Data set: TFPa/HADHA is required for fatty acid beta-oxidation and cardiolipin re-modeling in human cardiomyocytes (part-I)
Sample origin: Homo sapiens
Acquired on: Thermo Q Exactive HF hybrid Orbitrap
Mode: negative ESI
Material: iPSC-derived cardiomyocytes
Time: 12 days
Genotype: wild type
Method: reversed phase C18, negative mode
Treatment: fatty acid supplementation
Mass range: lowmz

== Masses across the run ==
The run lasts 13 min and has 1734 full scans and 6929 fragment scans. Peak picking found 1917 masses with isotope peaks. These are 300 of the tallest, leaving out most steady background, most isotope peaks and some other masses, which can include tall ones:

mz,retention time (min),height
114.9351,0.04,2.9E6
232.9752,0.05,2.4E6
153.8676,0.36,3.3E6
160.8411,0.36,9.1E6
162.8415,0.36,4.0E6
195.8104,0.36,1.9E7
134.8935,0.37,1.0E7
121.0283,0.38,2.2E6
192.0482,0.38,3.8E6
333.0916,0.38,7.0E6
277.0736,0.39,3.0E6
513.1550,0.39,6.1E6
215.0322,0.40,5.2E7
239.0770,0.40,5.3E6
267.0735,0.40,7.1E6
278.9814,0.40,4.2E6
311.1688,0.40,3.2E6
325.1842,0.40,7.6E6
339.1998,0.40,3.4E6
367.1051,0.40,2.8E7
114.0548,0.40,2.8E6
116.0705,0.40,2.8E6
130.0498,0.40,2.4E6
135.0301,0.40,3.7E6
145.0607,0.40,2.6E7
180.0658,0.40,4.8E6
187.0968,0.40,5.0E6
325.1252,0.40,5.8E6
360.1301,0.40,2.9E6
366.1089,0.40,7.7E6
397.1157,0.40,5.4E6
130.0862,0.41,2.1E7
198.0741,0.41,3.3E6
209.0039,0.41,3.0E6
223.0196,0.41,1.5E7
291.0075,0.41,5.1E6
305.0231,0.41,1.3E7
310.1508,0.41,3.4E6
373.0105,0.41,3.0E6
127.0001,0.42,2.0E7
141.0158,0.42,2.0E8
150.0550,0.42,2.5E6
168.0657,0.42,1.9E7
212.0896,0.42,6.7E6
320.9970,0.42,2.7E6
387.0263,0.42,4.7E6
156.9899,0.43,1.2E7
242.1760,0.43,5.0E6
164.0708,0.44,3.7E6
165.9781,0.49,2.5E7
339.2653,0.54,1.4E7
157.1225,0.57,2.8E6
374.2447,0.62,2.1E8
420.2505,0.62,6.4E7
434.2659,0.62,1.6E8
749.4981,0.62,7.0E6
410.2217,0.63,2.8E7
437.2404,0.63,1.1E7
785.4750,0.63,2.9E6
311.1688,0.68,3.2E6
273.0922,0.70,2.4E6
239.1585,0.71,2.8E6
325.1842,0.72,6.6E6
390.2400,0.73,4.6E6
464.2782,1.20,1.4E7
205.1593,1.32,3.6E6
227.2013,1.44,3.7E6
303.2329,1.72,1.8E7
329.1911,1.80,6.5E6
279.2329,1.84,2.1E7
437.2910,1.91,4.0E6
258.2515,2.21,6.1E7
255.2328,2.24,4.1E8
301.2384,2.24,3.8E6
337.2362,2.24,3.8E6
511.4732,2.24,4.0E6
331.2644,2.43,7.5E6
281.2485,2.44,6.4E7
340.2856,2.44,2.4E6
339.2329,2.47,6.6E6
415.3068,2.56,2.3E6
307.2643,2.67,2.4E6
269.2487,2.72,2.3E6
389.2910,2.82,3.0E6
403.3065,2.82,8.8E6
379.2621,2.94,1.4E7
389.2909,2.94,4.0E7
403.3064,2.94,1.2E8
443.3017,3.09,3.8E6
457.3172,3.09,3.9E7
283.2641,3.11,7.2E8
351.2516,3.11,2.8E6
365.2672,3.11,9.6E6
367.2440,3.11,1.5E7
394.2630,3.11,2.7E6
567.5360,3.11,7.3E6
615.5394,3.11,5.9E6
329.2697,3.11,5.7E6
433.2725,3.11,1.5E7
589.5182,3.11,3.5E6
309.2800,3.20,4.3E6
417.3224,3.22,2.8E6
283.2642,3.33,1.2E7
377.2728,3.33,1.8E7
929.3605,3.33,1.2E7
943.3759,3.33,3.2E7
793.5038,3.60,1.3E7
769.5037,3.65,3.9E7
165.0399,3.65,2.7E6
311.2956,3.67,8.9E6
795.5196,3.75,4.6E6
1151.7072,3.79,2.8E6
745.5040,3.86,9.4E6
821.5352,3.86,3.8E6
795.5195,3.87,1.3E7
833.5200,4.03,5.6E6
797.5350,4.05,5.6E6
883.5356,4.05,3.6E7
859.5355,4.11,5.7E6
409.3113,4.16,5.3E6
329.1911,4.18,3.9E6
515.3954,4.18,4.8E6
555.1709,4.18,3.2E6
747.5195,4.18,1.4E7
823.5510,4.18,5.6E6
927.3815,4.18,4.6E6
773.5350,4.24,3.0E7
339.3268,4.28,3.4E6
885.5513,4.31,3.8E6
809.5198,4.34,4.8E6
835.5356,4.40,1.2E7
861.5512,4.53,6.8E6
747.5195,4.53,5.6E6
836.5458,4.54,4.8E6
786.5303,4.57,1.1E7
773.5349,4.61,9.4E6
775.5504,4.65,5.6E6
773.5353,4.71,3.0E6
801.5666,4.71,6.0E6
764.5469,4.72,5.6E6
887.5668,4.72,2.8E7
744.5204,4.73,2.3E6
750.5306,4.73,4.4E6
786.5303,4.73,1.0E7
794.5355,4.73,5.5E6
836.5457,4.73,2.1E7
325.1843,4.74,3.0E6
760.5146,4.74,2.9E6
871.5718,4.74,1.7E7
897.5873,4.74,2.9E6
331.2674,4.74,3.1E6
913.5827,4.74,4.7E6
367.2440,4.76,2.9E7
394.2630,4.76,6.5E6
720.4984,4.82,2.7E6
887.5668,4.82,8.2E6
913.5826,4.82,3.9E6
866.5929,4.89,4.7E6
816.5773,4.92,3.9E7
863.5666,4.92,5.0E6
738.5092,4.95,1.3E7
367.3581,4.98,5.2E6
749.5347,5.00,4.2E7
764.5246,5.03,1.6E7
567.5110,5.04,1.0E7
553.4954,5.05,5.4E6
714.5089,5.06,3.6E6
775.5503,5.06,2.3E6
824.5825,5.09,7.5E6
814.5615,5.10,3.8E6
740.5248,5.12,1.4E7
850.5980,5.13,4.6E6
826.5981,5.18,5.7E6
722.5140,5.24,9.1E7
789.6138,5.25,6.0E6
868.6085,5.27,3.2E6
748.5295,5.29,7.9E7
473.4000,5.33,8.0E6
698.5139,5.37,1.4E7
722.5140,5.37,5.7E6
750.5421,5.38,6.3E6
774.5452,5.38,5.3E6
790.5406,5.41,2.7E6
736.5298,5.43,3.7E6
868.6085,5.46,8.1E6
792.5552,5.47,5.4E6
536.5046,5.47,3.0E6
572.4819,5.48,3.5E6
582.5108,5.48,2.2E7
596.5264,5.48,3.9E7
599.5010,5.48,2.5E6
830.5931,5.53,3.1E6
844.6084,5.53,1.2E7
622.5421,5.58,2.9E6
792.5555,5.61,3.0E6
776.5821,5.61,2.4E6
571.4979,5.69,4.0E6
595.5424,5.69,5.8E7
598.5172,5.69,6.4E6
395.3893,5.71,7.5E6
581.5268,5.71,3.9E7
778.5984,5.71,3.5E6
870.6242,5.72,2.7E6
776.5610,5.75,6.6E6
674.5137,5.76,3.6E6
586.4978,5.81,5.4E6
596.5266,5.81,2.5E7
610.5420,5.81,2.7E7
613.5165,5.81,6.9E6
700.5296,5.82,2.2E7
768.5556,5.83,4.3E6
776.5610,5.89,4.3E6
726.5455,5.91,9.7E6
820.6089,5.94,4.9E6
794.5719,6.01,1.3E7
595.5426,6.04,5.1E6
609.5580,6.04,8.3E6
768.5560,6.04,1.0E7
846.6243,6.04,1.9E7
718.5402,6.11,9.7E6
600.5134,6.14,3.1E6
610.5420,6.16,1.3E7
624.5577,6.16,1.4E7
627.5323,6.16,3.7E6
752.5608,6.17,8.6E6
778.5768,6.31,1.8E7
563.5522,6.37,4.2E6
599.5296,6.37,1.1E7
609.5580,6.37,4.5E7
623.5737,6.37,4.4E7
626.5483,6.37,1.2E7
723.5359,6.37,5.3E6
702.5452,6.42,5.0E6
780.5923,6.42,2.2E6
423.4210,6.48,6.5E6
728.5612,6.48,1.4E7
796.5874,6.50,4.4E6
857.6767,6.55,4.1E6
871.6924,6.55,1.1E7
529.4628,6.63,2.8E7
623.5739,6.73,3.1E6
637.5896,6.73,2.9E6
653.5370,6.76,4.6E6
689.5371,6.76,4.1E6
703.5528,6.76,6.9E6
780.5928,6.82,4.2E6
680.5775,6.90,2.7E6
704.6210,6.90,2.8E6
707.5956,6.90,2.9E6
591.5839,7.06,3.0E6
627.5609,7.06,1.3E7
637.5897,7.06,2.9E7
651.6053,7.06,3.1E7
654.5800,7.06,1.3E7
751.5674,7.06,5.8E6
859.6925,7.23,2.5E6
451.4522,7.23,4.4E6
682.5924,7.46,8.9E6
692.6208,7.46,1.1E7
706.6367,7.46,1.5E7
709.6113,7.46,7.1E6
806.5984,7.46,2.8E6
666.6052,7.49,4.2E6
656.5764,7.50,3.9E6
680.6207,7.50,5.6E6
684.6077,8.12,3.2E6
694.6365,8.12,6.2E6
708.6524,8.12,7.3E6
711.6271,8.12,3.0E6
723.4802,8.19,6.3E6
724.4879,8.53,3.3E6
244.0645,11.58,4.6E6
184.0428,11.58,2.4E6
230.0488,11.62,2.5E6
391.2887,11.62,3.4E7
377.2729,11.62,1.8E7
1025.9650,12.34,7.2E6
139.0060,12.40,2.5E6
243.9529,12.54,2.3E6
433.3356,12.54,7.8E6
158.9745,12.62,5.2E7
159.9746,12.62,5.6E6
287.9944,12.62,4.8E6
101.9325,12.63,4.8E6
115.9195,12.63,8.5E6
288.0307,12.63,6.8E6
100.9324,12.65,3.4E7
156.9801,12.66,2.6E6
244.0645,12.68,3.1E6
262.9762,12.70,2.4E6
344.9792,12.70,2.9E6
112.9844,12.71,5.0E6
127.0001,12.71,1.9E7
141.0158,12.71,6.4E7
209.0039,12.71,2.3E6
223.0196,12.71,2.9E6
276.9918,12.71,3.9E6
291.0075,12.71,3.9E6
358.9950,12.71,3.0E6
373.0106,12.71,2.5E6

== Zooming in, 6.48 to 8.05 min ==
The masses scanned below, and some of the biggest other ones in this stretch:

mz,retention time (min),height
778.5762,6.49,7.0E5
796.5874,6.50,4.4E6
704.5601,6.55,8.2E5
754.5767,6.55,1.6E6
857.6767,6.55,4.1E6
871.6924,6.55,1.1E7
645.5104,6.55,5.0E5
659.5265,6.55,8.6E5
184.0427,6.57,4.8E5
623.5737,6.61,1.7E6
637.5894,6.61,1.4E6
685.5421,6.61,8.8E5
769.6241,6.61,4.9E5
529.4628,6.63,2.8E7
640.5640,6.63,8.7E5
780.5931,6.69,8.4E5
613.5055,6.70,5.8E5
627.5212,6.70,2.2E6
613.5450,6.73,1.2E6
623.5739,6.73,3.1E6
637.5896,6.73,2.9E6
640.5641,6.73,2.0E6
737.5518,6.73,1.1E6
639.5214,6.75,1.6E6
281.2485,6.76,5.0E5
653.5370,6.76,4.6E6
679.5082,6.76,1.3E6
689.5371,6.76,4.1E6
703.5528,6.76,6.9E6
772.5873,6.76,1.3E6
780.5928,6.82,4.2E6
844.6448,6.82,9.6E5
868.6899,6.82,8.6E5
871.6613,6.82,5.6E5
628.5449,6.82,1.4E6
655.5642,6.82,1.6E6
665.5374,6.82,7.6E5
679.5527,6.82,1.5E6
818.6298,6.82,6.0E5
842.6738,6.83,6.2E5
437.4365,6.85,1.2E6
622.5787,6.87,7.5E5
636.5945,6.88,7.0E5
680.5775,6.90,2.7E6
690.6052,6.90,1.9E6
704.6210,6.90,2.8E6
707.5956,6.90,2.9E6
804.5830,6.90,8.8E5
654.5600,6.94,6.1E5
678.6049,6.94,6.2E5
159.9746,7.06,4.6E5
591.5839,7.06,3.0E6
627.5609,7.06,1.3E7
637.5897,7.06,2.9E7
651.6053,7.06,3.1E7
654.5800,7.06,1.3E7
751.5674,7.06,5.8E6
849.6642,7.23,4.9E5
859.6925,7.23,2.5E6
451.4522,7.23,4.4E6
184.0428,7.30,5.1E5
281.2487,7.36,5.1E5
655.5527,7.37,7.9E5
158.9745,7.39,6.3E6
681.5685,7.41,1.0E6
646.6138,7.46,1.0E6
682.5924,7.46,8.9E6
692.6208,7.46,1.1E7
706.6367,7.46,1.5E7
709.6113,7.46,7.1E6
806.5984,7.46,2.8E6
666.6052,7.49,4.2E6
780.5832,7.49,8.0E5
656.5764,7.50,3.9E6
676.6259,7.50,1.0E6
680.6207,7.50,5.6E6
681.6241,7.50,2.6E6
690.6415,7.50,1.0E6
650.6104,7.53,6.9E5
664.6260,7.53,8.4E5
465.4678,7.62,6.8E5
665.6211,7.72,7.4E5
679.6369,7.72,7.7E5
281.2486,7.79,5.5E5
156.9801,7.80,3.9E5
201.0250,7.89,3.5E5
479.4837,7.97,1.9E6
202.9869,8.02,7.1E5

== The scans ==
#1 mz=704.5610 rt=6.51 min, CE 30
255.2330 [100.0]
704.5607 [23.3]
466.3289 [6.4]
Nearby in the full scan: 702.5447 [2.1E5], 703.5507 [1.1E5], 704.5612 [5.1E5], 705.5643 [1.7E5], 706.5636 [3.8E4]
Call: Likely formula C39H80NO7P ([M-H]-, ion C39H79NO7P-). (p = 0.98). Class: Glycerophospholipids.
Peak assignments:
  704.5607 precursor
  466.3289 C23H49NO6P-
  255.2330 C16H31O2-

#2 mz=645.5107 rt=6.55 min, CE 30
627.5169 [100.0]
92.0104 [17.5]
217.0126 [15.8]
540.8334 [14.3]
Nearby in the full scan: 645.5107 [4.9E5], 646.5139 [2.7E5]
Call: Likely inorganic or metal-containing ion. (p = 0.65)

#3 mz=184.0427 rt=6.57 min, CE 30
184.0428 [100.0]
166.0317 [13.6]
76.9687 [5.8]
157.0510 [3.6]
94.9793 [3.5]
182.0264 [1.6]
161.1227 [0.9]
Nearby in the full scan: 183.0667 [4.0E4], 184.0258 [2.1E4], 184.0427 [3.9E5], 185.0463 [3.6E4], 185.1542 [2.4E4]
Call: Neutral losses: H2O to 166.0317.

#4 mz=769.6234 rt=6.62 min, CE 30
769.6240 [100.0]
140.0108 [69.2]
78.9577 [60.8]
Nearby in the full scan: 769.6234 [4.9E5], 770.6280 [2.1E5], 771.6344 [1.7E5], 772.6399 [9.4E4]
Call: Tentative composition C44H86N2O6P-. This scan alone may not settle the call.

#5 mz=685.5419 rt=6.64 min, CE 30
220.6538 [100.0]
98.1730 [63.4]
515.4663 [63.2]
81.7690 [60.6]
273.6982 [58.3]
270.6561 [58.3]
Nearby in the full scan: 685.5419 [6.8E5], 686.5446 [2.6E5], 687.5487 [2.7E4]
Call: Tentative composition C43H73O6-. This ion alone may not settle the call. Some main peaks are unassigned, so the spectrum may be mixed.

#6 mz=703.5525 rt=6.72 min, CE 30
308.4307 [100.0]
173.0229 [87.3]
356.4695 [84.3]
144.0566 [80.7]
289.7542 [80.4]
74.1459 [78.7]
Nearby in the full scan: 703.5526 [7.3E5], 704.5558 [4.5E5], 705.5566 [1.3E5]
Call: Tentative composition C43H75O7-. This scan alone may not settle the call. Some main peaks are unassigned, so the spectrum may be mixed.

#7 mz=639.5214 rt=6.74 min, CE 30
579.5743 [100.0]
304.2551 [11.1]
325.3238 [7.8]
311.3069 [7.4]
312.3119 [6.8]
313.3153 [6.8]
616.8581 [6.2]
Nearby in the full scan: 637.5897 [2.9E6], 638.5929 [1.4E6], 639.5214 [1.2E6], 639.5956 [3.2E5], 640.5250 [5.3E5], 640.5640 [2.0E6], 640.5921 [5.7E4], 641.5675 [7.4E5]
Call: Likely inorganic or metal-containing ion. This scan alone may not settle the call. (p = 0.78)

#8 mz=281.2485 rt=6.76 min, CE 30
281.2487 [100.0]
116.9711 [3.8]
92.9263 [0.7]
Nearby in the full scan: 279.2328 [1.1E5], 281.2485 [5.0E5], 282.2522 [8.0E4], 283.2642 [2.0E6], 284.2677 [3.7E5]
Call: Likely inorganic or metal-containing ion. This scan alone may not settle the call. (p = 0.78)

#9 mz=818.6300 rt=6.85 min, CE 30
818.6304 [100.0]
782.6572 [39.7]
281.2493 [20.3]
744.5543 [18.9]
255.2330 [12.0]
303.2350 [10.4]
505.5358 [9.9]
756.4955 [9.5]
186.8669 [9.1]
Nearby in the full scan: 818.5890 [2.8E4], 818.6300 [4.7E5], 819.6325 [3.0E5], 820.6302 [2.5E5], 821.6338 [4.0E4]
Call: Tentative composition C45H89NO9P-. This scan alone may not settle the call.

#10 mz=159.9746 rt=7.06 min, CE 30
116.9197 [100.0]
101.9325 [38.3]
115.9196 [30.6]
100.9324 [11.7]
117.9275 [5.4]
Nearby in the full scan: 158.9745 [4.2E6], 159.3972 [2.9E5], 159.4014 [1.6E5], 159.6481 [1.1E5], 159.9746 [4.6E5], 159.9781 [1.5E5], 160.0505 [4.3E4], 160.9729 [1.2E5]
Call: Likely inorganic or metal-containing ion. (p = 0.80)

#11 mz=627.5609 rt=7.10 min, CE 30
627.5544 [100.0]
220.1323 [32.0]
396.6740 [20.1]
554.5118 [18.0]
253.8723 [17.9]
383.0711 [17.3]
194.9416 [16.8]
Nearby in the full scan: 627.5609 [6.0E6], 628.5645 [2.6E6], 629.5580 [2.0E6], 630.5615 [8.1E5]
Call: Likely inorganic or metal-containing ion. (p = 0.65)

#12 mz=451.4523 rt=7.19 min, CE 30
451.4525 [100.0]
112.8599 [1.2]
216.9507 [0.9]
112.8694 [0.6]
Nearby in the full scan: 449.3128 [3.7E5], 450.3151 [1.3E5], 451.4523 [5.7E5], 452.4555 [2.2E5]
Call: Tentative composition C30H59O2-. This scan alone may not settle the call.

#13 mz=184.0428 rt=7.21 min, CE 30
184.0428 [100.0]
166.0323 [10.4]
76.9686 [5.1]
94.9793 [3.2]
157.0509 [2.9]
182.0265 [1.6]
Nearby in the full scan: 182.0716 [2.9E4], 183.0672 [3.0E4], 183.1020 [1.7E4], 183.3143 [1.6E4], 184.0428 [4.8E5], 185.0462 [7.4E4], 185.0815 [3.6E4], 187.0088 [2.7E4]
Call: Neutral losses: H2O to 166.0323.

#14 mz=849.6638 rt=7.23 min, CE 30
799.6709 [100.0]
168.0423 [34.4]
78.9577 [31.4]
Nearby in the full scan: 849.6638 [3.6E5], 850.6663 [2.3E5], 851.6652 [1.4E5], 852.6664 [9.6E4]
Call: Tentative composition C47H95ClN2O6P-.

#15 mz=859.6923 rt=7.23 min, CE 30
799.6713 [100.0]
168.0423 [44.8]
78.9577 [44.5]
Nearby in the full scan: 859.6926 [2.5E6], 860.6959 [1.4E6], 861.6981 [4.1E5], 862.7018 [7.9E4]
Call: [M+HCOO]- of SM 42:1;O2, C47H95N2O6P (rule-based lipid annotation). Sum composition; the individual chains are not resolved.
Peak assignments:
  799.6713 C46H92N2O6P- loss of C2H4O2
  168.0423 C4H11NO4P-

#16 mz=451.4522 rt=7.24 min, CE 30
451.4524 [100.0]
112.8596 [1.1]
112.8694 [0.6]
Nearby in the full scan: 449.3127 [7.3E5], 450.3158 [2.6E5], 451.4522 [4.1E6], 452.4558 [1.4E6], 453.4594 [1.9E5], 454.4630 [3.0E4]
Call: Tentative composition C30H59O2-.

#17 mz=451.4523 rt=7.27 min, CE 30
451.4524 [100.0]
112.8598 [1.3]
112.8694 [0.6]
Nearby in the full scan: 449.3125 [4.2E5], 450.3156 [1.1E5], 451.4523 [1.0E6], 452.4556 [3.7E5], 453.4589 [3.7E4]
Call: Tentative composition C30H59O2-.

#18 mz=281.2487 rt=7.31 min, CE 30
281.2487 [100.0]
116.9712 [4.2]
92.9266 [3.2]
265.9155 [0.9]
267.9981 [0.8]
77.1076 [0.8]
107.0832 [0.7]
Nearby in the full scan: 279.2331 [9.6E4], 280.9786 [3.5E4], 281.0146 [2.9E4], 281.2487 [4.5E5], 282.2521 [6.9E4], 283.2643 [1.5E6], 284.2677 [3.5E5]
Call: Likely inorganic or metal-containing ion. This scan alone may not settle the call. (p = 0.78)

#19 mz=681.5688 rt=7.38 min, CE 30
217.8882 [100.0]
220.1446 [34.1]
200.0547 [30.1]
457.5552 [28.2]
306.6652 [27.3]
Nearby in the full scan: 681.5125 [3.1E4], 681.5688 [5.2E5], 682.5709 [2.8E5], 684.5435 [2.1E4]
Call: Tentative composition C41H77O7-. This scan alone may not settle the call. Some main peaks are unassigned, so the spectrum may be mixed.

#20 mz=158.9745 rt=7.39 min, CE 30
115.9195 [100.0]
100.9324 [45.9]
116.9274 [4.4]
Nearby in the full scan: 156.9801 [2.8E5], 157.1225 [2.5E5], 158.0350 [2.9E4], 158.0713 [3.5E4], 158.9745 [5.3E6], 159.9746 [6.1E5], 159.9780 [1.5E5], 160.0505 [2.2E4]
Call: Likely inorganic or metal-containing ion. (p = 0.80)

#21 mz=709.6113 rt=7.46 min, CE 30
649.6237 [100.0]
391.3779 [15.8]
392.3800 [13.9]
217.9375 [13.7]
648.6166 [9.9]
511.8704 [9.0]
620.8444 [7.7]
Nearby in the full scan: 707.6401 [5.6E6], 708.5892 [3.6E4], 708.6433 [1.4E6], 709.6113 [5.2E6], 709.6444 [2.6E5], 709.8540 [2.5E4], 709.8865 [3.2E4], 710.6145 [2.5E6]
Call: Formula candidates: C42H81N2O6- 0.24.

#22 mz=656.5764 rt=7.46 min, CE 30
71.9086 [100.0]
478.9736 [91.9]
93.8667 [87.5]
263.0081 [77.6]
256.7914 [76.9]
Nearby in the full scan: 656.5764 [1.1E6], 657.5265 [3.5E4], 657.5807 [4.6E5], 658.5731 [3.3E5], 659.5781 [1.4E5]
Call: Likely inorganic or metal-containing ion. (p = 0.65)

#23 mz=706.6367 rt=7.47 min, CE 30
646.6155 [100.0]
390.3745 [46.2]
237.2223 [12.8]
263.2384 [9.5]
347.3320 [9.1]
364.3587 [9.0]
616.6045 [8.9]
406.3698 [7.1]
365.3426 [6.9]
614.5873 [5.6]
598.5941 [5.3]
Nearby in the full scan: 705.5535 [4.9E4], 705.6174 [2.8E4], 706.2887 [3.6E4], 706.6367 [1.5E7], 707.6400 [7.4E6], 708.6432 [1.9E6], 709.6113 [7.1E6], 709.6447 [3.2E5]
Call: Tentatively the lipid Cer 42:2;O2 (C42H81NO3, [M+CH3COO]-). (p = 0.59).
Peak assignments:
  646.6155 C42H80NO3- loss of C2H4O2
  616.6045 C41H78NO2- loss of C3H6O3
  614.5873 C41H76NO2- loss of C3H8O3
  598.5941 C41H76NO- loss of C3H8O4
  406.3698 C26H48NO2-
  390.3745 C26H48NO-
  365.3426 C24H45O2-
  364.3587 C24H46NO-
  347.3320 C24H43O-
  263.2384 C18H31O-
  237.2223 C16H29O-

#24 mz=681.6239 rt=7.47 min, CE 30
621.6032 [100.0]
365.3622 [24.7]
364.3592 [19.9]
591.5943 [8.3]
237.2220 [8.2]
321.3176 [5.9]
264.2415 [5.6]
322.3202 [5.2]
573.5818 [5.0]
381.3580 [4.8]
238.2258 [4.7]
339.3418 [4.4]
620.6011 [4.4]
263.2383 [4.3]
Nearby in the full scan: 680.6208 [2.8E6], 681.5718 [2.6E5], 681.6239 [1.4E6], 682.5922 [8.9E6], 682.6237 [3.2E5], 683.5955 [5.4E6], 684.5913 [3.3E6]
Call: The ion is C42H82NO5-. The selected precursor is its M+1 isotope peak.

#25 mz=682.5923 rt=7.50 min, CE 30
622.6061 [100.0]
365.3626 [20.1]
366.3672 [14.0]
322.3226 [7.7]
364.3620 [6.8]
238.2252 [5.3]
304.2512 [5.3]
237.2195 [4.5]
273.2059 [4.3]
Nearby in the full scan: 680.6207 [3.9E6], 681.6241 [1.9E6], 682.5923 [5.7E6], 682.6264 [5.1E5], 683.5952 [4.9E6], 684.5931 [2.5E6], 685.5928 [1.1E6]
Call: Comes out with scan 23, and the two masses fit one molecule, C42H81NO3, as [M+CH3COO]- there and [M+Cl]- here. Tentatively the lipid Cer 42:2;O2 (C42H81NO3, [M+Cl]-). This ion alone may not settle the call. (p = 0.62)

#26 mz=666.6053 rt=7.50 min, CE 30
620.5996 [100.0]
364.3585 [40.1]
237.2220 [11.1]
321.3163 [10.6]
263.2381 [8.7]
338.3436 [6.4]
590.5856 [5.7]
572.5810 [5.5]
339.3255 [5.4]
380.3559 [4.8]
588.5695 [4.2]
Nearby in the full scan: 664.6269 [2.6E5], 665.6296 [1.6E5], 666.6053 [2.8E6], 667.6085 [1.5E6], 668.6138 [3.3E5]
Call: The ion is C41H80NO5-. (p = 1.00). Class: Sphingolipids.
Peak assignments:
  620.5996 C40H78NO3- loss of CH2O2
  364.3585 C24H46NO-
  338.3436 C22H44NO-
  321.3163 C22H41O-
  263.2381 C18H31O-
  237.2220 C16H29O-

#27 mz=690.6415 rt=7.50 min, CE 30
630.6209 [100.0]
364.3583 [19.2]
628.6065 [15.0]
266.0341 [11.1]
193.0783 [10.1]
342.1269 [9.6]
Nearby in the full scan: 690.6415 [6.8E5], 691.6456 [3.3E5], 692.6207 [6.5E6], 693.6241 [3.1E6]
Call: Tentative composition C44H84NO4-. (p = 0.73).
Peak assignments:
  630.6209 C42H80NO2- loss of C2H4O2
  364.3583 C24H46NO-

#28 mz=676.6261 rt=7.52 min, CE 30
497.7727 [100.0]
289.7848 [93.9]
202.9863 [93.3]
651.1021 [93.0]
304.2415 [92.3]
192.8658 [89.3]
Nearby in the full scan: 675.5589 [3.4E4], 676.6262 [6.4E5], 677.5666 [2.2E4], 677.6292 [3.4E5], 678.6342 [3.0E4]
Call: Likely inorganic or metal-containing ion. (p = 0.65)

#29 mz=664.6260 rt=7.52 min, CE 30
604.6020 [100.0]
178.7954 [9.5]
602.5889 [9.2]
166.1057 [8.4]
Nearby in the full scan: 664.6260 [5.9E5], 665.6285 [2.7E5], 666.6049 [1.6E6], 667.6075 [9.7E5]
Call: Tentative composition C42H82NO4-. (p = 0.86).
Peak assignments:
  604.6020 C40H78NO2- loss of C2H4O2
  602.5889 C40H76NO2- loss of C2H6O2

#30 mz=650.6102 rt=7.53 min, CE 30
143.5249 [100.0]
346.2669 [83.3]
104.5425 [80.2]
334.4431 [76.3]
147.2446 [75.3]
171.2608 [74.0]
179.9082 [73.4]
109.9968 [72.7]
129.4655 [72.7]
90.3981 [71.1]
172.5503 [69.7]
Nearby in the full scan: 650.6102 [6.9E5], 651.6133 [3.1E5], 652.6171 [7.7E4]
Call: Tentative composition C41H80NO4-. Some main peaks are unassigned, so the spectrum may be mixed.

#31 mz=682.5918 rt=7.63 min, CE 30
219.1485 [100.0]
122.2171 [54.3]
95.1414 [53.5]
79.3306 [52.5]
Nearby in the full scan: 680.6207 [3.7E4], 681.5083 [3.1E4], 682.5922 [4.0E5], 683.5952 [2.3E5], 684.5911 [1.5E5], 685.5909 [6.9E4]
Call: Appears at about the same time as scan 23, and the two masses fit one molecule, C42H81NO3, as [M+CH3COO]- there and [M+Cl]- here. So this ion is probably C42H81ClNO3-.

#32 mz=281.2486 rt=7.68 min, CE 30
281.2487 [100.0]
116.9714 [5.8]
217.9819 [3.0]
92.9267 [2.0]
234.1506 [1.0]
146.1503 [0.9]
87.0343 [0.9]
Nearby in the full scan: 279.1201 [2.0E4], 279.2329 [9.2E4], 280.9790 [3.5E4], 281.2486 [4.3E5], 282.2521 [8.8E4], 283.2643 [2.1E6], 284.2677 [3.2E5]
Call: Likely inorganic or metal-containing ion. This scan alone may not settle the call. (p = 0.78)

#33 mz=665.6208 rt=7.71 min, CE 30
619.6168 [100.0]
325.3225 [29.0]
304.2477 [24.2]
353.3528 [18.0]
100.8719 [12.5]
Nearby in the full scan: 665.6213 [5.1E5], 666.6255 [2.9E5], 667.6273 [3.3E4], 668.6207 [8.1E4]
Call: Tentative composition C41H81N2O4-.

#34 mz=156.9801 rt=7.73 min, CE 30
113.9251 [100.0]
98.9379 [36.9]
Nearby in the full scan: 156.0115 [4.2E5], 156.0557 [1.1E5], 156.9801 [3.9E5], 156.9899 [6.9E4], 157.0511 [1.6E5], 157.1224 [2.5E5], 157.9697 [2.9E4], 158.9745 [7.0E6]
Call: Likely inorganic or metal-containing ion. (p = 0.80) The spectrum may be mixed.

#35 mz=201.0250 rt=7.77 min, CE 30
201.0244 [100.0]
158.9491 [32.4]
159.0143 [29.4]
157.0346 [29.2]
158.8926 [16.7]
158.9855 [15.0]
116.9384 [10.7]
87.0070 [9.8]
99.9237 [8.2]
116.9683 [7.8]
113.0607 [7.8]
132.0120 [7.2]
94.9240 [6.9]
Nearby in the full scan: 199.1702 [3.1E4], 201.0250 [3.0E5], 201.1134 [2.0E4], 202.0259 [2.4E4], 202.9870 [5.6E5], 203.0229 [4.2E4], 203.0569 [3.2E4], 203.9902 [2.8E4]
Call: Likely inorganic or metal-containing ion. (p = 0.80)

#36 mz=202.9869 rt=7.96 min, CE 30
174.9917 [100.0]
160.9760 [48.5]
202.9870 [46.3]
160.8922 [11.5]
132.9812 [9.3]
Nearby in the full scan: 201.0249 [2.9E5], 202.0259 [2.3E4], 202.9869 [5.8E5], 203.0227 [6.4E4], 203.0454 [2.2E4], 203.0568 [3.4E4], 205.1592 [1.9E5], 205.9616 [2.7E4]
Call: Neutral losses: CO to 174.9917, C2H2O to 160.9760. Formula candidates: C6H4ClN2O4- 0.17.

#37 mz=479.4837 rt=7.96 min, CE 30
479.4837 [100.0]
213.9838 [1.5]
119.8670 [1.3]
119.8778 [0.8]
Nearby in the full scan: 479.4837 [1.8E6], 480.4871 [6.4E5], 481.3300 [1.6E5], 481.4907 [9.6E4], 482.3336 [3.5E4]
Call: Tentative composition C32H63O2-.

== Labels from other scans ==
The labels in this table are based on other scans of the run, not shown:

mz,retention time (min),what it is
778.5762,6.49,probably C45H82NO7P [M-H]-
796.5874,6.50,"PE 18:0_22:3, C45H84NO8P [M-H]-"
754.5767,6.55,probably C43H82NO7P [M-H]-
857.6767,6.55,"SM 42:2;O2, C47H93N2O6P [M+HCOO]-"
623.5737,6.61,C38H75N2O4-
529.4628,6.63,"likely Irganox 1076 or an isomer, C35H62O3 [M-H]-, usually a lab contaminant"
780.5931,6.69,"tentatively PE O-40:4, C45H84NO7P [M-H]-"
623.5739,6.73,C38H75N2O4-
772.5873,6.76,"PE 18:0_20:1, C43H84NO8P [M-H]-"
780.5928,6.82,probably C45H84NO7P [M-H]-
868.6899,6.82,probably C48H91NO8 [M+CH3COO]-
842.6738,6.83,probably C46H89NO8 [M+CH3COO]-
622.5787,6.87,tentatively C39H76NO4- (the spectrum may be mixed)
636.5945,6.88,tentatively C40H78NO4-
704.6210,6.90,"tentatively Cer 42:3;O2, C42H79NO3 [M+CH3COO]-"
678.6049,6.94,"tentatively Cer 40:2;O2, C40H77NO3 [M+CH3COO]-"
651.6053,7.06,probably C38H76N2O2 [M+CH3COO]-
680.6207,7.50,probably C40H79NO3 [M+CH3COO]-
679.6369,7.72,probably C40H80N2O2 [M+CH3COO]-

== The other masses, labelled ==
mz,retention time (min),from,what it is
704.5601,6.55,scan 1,probably C39H80NO7P [M-H]-
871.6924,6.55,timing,probably [M+CH3COO]- of the molecule that gives 857.6767 (SM 42:2;O2)
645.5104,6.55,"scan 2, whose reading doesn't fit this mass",unknown
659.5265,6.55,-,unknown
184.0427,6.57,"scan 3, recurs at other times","unknown (perhaps background, or a peak's tail)"
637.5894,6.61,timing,probably [M+CH3COO]- of the molecule that gives 623.5737 (C37H74N2O2)
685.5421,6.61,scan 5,tentatively C43H73O6- (the spectrum may be mixed)
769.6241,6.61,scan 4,tentatively C44H86N2O6P-
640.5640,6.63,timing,probably [M+NO3]- of the molecule that gives 623.5737 (C37H74N2O2)
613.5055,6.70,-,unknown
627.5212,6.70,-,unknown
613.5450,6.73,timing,probably [M+Cl]- of the molecule that gives 623.5739 (C37H74N2O2)
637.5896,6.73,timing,probably [M+CH3COO]- of the molecule that gives 623.5739 (C37H74N2O2)
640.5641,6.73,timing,probably [M+NO3]- of the molecule that gives 623.5739 (C37H74N2O2)
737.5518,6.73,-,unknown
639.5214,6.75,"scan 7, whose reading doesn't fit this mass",unknown
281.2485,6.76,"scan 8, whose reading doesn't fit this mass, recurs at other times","unknown (perhaps background, or a peak's tail)"
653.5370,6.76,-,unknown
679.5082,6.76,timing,probably [M+Cl]- of the molecule that gives 703.5528 (tentatively C41H72O5)
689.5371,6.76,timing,probably [M+HCOO]- of the molecule that gives 703.5528 (tentatively C41H72O5)
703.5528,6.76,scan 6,"tentatively C43H75O7- (the spectrum may be mixed), which with 689.5371 and 679.5082 fits [M+CH3COO]- of C41H72O5"
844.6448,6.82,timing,probably [M+Cl]- of the molecule that gives 868.6899 (C48H91NO8)
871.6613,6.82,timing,probably [M+NO3]- of the molecule that gives 868.6899 (C48H91NO8)
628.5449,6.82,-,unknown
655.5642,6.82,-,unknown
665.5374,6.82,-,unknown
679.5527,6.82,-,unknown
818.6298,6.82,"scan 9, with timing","tentatively C45H89NO9P-, though it may just be [M+Cl]- of the molecule that gives 842.6738 (C46H89NO8)"
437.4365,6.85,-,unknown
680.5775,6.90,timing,probably [M+Cl]- of the molecule that gives 704.6210 (tentatively Cer 42:3;O2)
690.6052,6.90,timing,probably [M+HCOO]- of the molecule that gives 704.6210 (tentatively Cer 42:3;O2)
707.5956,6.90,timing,probably [M+NO3]- of the molecule that gives 704.6210 (tentatively Cer 42:3;O2)
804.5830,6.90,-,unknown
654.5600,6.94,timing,probably [M+Cl]- of the molecule that gives 678.6049 (tentatively Cer 40:2;O2)
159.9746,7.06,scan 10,probably an inorganic or metal-containing ion
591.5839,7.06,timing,probably [M-H]- of the molecule that gives 651.6053 (C38H76N2O2)
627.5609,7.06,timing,probably [M+Cl]- of the molecule that gives 651.6053 (C38H76N2O2)
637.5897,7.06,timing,probably [M+HCOO]- of the molecule that gives 651.6053 (C38H76N2O2)
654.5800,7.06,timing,probably [M+NO3]- of the molecule that gives 651.6053 (C38H76N2O2)
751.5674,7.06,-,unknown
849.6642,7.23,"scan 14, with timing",probably [M+Cl]- of the molecule that gives 859.6925 (SM 42:1;O2)
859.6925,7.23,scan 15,"SM 42:1;O2, C47H95N2O6P [M+HCOO]-"
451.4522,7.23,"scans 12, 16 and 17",tentatively C30H59O2-
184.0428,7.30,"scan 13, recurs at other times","unknown (perhaps background, or a peak's tail)"
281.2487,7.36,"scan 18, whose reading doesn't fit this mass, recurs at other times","unknown (perhaps background, or a peak's tail)"
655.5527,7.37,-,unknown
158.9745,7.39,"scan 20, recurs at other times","probably an inorganic or metal-containing ion (perhaps background, or a peak's tail)"
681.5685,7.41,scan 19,tentatively C41H77O7- (the spectrum may be mixed)
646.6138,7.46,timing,probably [M-H]- of the molecule that gives 706.6367 (tentatively Cer 42:2;O2)
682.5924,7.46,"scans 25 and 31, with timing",probably [M+Cl]- of the molecule that gives 706.6367 (tentatively Cer 42:2;O2)
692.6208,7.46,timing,probably [M+HCOO]- of the molecule that gives 706.6367 (tentatively Cer 42:2;O2)
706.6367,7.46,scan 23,"tentatively Cer 42:2;O2, C42H81NO3 [M+CH3COO]-"
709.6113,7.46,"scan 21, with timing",probably [M+NO3]- of the molecule that gives 706.6367 (tentatively Cer 42:2;O2)
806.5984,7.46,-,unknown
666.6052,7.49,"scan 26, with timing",probably [M+HCOO]- of the molecule that gives 680.6207 (C40H79NO3)
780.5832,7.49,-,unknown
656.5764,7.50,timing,probably [M+Cl]- of the molecule that gives 680.6207 (C40H79NO3)
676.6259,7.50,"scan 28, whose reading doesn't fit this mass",unknown
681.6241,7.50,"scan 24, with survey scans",probably an isotope peak of 680.6207
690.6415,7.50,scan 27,tentatively C44H84NO4-
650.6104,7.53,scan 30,tentatively C41H80NO4- (the spectrum may be mixed)
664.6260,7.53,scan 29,tentatively C42H82NO4-
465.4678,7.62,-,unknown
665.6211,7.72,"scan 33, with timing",probably [M+HCOO]- of the molecule that gives 679.6369 (C40H80N2O2)
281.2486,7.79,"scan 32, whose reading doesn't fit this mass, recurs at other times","unknown (perhaps background, or a peak's tail)"
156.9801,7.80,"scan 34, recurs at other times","probably an inorganic or metal-containing ion (perhaps background, or a peak's tail)"
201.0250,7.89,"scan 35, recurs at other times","probably an inorganic or metal-containing ion (perhaps background, or a peak's tail)"
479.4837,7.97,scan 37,tentatively C32H63O2-
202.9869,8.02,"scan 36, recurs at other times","unknown (perhaps background, or a peak's tail)"

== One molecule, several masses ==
- At 6.55 min, 2 masses probably come from one molecule, SM 42:2;O2 (C47H93N2O6P): 857.6767 [M+HCOO]- and 871.6924 [M+CH3COO]-.
- At 6.61 min, 3 masses probably come from one molecule, C37H74N2O2: 623.5737 [M+HCOO]-, 637.5894 [M+CH3COO]- and 640.5640 [M+NO3]-.
- At 6.73 min, 4 masses probably come from one molecule, C37H74N2O2: 623.5739 [M+HCOO]-, 637.5896 [M+CH3COO]-, 613.5450 [M+Cl]- and 640.5641 [M+NO3]-.
- At 6.76 min, 3 masses probably come from one molecule, C41H72O5: 703.5528 [M+CH3COO]-, 689.5371 [M+HCOO]- and 679.5082 [M+Cl]-.
- At 6.82 min, 3 masses probably come from one molecule, C48H91NO8: 868.6899 [M+CH3COO]-, 844.6448 [M+Cl]- and 871.6613 [M+NO3]-.
- At 6.90 min, 4 masses probably come from one molecule, tentatively Cer 42:3;O2 (C42H79NO3): 704.6210 [M+CH3COO]-, 690.6052 [M+HCOO]-, 680.5775 [M+Cl]- and 707.5956 [M+NO3]-.
- At 6.94 min, 2 masses probably come from one molecule, tentatively Cer 40:2;O2 (C40H77NO3): 678.6049 [M+CH3COO]- and 654.5600 [M+Cl]-.
- At 7.06 min, 5 masses probably come from one molecule, C38H76N2O2: 651.6053 [M+CH3COO]-, 591.5839 [M-H]-, 637.5897 [M+HCOO]-, 627.5609 [M+Cl]- and 654.5800 [M+NO3]-.
- At 7.23 min, 2 masses probably come from one molecule, SM 42:1;O2 (C47H95N2O6P): 859.6925 [M+HCOO]- and 849.6642 [M+Cl]-.
- At 7.46 min, 5 masses probably come from one molecule, tentatively Cer 42:2;O2 (C42H81NO3): 706.6367 [M+CH3COO]-, 646.6138 [M-H]-, 692.6208 [M+HCOO]-, 682.5924 [M+Cl]- and 709.6113 [M+NO3]-.
- At 7.50 min, 3 masses probably come from one molecule, C40H79NO3: 680.6207 [M+CH3COO]-, 666.6052 [M+HCOO]- and 656.5764 [M+Cl]-.
- At 7.72 min, 2 masses probably come from one molecule, C40H80N2O2: 679.6369 [M+CH3COO]- and 665.6211 [M+HCOO]-.